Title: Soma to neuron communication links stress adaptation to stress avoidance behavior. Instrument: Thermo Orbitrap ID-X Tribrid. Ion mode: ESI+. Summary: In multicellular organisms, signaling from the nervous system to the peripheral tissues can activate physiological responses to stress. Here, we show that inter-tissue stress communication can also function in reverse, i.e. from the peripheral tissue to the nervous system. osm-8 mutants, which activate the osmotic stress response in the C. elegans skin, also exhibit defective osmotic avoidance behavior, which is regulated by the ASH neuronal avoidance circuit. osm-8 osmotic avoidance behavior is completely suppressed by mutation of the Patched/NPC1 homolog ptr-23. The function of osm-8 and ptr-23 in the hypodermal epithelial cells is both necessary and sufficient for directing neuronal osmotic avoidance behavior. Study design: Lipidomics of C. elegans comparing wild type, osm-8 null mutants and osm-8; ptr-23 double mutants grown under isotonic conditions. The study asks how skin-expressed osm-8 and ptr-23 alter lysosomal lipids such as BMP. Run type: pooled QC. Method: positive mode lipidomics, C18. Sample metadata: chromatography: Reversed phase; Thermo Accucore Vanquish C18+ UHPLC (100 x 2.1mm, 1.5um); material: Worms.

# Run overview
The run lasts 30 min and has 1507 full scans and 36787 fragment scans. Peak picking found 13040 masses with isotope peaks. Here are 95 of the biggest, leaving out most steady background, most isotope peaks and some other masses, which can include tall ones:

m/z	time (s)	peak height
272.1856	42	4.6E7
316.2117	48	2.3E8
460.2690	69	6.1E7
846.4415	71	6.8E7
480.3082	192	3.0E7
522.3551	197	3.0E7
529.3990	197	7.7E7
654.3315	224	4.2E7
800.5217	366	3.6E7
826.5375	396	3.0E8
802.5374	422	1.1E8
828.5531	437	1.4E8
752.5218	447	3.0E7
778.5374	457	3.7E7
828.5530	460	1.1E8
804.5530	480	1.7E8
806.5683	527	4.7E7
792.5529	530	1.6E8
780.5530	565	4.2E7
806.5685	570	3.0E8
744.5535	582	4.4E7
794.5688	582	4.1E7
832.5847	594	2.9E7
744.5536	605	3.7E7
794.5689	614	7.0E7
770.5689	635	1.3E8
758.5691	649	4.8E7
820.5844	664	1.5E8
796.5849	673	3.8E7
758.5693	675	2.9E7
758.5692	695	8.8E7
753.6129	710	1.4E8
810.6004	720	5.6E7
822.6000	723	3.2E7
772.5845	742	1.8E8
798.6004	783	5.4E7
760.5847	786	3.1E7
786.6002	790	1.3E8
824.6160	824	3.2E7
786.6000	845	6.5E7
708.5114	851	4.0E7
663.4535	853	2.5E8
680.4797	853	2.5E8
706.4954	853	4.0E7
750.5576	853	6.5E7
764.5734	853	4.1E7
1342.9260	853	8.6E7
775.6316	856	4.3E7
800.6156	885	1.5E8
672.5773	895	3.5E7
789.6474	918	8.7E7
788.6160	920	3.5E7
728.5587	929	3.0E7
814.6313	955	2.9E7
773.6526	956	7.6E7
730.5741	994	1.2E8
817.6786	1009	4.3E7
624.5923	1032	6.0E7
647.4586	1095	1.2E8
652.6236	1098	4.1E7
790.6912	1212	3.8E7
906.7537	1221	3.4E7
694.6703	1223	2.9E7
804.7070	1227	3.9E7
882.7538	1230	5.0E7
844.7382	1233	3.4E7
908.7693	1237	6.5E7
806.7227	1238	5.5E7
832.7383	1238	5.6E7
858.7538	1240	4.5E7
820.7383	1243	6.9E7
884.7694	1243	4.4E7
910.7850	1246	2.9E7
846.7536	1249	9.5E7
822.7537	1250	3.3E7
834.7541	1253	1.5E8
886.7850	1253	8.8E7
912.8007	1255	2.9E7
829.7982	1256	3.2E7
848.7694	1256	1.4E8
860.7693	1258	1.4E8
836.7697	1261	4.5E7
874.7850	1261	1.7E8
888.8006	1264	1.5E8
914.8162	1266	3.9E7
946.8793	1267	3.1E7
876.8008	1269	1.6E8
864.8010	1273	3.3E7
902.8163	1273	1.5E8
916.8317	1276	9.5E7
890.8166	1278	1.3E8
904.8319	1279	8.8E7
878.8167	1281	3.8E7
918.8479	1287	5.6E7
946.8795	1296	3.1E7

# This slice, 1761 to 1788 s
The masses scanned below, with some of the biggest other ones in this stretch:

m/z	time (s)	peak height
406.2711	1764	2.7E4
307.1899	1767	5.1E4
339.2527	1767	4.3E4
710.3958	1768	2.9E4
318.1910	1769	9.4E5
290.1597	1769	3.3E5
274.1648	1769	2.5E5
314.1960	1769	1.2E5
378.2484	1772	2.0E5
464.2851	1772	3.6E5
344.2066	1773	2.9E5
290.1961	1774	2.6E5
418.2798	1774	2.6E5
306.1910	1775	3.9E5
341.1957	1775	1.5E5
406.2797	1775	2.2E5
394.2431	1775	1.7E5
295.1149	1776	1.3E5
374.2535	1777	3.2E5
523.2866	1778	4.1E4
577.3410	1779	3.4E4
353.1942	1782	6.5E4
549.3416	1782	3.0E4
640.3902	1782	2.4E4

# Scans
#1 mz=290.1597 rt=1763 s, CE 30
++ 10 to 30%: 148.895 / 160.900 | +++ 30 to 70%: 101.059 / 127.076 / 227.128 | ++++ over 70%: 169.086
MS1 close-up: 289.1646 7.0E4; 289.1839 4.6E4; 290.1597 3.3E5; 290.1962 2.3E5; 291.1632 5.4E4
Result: Composition C13H24NO6+; not identified further.
Peak formulas, by exact mass:
227.128 C12H19O4+ (loss of CH5NO2)
169.086 C9H13O3+
127.076 C7H11O2+
101.059 C5H9O2+

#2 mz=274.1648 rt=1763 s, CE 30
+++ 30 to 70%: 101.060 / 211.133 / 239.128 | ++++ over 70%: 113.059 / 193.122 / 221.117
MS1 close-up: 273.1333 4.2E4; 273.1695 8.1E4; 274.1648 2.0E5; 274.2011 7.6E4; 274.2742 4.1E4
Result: Ion C13H24NO5+, likely [M+NH4]+ of C13H20O5; structure open.
Peak formulas, by exact mass:
239.128 C13H19O4+ (loss of H2O + NH3)
221.117 C13H17O3+ (loss of 2 H2O + NH3)
211.133 C12H19O3+ (loss of CH5NO2)
193.122 C12H17O2+
113.059 C6H9O2+
101.060 C5H9O2+

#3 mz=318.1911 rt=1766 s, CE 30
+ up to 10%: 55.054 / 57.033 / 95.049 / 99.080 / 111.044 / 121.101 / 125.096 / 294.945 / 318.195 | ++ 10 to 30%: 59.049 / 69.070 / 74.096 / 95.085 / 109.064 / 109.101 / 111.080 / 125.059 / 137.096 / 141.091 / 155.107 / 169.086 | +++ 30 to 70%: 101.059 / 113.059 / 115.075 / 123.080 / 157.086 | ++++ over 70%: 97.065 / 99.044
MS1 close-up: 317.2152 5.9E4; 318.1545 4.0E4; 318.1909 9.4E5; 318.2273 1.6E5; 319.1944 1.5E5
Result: Composition C15H28NO6+; not identified further.
Peak formulas, by exact mass:
169.086 C9H13O3+
157.086 C8H13O3+
155.107 C9H15O2+
141.091 C8H13O2+
137.096 C9H13O+
125.096 C8H13O+
125.059 C7H9O2+
123.080 C8H11O+
121.101 C9H13+
115.075 C6H11O2+
113.059 C6H9O2+
111.080 C7H11O+
111.044 C6H7O2+
109.101 C8H13+
109.064 C7H9O+
101.059 C5H9O2+
99.080 C6H11O+
99.044 C5H7O2+
97.065 C6H9O+
95.085 C7H11+
95.049 C6H7O+
69.070 C5H9+
59.049 C3H7O+
57.033 C3H5O+
55.054 C4H7+

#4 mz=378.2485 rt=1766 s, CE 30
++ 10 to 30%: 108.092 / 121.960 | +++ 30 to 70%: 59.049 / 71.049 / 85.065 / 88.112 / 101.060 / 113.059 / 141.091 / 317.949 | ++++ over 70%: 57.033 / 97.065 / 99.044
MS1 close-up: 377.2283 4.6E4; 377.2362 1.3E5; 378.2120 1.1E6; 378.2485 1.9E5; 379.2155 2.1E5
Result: Composition C18H36NO7+; not identified further.
Peak formulas, by exact mass:
141.091 C8H13O2+
113.059 C6H9O2+
101.060 C5H9O2+
99.044 C5H7O2+
97.065 C6H9O+
85.065 C5H9O+
71.049 C4H7O+
59.049 C3H7O+
57.033 C3H5O+

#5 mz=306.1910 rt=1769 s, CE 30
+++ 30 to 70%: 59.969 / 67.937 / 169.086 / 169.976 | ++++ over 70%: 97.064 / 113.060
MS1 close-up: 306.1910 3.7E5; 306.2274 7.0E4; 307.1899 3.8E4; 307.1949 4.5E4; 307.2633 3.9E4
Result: Composition C14H28NO6+; not identified further. A better scan would help confirm this. Some main peaks are unassigned, so the spectrum may be mixed.

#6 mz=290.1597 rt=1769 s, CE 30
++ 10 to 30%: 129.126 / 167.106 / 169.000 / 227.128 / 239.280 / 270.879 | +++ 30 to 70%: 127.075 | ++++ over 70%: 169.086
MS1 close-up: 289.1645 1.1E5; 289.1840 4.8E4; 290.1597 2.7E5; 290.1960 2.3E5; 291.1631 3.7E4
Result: Ion C13H24NO6+, likely [M+NH4]+ of C13H20O6; structure open.
Peak formulas, by exact mass:
227.128 C12H19O4+ (loss of CH5NO2)
169.086 C9H13O3+
167.106 C10H15O2+
127.075 C7H11O2+

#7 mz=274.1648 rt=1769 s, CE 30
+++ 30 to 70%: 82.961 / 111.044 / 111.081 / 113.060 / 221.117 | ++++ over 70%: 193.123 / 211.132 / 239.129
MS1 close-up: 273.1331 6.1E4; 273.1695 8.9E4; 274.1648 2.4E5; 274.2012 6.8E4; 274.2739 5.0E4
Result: Ion C13H24NO5+, likely [M+NH4]+ of C13H20O5; structure open.
Peak formulas, by exact mass:
221.117 C13H17O3+ (loss of 2 H2O + NH3)
211.132 C12H19O3+ (loss of CH5NO2)
193.123 C12H17O2+
113.060 C6H9O2+
111.081 C7H11O+
111.044 C6H7O2+
Chance of each structure for C13H20O5 [M+NH4]+:
CC1CC(C)(C2OC(=O)C(C)C(O)C2C)OC1=O: 19%
CC(=O)C1(C)CC2(O)CC(C)(C(C)=O)OC2(C)O1: 8%
something else: 73%

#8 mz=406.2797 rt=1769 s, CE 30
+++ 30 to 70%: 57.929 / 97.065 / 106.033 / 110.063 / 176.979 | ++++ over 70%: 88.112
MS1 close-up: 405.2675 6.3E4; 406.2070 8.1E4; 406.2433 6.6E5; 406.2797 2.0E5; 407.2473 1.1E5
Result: Tentative composition C20H40NO7+. A better scan would help confirm this. Some main peaks are unassigned, so the spectrum may be mixed. The spectrum may be mixed.

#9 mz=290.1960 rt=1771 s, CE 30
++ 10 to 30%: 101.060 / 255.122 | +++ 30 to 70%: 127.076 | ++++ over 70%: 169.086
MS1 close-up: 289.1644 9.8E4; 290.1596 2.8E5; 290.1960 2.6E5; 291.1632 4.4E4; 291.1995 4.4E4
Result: Tentative composition C14H28NO5+. A better scan would help confirm this. Some main peaks are unassigned, so the spectrum may be mixed. The spectrum may be mixed.

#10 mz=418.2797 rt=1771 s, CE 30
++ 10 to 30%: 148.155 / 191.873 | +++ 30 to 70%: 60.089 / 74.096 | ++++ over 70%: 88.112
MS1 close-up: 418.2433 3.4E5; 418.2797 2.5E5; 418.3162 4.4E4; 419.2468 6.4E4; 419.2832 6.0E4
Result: Tentative composition C21H40NO7+. A better scan would help confirm this. The spectrum may be mixed.
Peak formulas, by exact mass:
88.112 C5H14N+
74.096 C4H12N+

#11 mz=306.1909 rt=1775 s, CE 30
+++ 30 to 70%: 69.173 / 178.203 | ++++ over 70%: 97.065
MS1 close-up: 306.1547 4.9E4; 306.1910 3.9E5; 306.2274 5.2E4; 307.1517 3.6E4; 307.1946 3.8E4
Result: Tentative composition C14H28NO6+. A better scan would help confirm this. Some main peaks are unassigned, so the spectrum may be mixed.

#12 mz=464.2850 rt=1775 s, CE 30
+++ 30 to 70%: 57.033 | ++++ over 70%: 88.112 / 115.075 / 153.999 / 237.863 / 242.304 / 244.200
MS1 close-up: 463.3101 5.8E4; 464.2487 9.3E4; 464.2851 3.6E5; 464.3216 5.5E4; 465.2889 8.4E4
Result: Tentative composition C22H42NO9+. This ion alone may not settle the call.
Peak formulas, by exact mass:
153.999 C2H4NO7+
115.075 C6H11O2+
88.112 C5H14N+
57.033 C3H5O+

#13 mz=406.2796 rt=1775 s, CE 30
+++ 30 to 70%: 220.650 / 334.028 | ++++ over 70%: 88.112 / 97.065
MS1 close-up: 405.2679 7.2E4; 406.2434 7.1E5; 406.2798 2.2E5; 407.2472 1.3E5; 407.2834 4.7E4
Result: Tentative composition C20H40NO7+. A better scan would help confirm this. The spectrum may be mixed.
Peak formulas, by exact mass:
97.065 C6H9O+
88.112 C5H14N+

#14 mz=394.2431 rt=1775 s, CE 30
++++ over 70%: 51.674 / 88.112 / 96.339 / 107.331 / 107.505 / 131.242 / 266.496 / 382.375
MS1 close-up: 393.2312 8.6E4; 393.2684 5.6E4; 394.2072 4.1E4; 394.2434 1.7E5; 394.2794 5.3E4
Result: Tentative composition C18H36NO8+. This ion alone may not settle the call. Some main peaks are unassigned, so the spectrum may be mixed.

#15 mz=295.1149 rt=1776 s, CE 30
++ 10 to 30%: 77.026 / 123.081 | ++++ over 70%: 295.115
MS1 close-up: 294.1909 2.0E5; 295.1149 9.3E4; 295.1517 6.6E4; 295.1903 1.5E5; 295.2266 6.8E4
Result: Ion C13H20NaO6+, likely [M+Na]+ of C13H20O6; structure open. This ion alone may not settle the call. The spectrum may be mixed.
Peak formulas, by exact mass:
295.115 C13H20NaO6+ (precursor)
123.081 C8H11O+

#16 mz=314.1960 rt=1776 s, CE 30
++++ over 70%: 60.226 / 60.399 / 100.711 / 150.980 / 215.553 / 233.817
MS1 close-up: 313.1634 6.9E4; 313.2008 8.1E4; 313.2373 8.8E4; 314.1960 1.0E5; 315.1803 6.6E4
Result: Tentative composition C16H28NO5+. This ion alone may not settle the call. Some main peaks are unassigned, so the spectrum may be mixed. The spectrum may be mixed.

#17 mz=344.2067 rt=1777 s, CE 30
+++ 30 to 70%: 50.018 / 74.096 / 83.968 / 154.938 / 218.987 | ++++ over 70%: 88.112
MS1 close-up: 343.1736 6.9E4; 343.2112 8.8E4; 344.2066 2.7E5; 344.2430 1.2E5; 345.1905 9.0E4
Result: Tentative composition C17H30NO6+. A better scan would help confirm this. Some main peaks are unassigned, so the spectrum may be mixed.

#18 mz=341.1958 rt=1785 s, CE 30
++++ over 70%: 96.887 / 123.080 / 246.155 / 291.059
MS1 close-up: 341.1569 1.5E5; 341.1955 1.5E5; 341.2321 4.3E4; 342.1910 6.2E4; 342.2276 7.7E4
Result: Tentative composition C18H29O6+. A better scan would help confirm this. Some main peaks are unassigned, so the spectrum may be mixed. The spectrum may be mixed.

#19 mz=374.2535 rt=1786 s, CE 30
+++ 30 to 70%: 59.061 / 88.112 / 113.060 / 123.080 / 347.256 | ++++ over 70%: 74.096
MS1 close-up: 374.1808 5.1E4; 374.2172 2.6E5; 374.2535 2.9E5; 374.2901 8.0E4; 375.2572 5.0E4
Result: Tentative composition C19H36NO6+. A better scan would help confirm this. The spectrum may be mixed.
Peak formulas, by exact mass:
123.080 C8H11O+
113.060 C6H9O2+
88.112 C5H14N+
74.096 C4H12N+

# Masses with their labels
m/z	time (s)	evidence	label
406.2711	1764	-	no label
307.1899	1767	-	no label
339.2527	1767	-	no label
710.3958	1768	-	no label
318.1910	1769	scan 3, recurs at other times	C15H28NO6+ (perhaps background, or a peak's tail)
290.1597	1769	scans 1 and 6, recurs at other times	probably C13H20O6 [M+NH4]+ (perhaps background, or a peak's tail)
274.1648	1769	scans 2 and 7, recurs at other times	probably C13H20O5 [M+NH4]+ (perhaps background, or a peak's tail)
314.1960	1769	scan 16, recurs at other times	tentatively C16H28NO5+ (the spectrum may be mixed) (perhaps background, or a peak's tail)
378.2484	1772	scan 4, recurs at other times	C18H36NO7+ (perhaps background, or a peak's tail)
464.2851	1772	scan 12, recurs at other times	tentatively C22H42NO9+ (perhaps background, or a peak's tail)
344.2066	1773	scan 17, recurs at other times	tentatively C17H30NO6+ (the spectrum may be mixed) (perhaps background, or a peak's tail)
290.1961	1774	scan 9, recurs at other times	tentatively C14H28NO5+ (the spectrum may be mixed) (perhaps background, or a peak's tail)
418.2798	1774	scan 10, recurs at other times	tentatively C21H40NO7+ (the spectrum may be mixed) (perhaps background, or a peak's tail)
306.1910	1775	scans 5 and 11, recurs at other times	probably C14H28NO6+ (the spectrum may be mixed) (perhaps background, or a peak's tail)
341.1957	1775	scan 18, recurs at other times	tentatively C18H29O6+ (the spectrum may be mixed) (perhaps background, or a peak's tail)
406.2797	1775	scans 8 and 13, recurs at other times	tentatively C20H40NO7+ (the spectrum may be mixed) (perhaps background, or a peak's tail)
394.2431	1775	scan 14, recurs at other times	tentatively C18H36NO8+ (the spectrum may be mixed) (perhaps background, or a peak's tail)
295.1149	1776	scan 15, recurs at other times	probably C13H20O6 [M+Na]+ (the spectrum may be mixed) (perhaps background, or a peak's tail)
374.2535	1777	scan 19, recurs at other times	tentatively C19H36NO6+ (the spectrum may be mixed) (perhaps background, or a peak's tail)
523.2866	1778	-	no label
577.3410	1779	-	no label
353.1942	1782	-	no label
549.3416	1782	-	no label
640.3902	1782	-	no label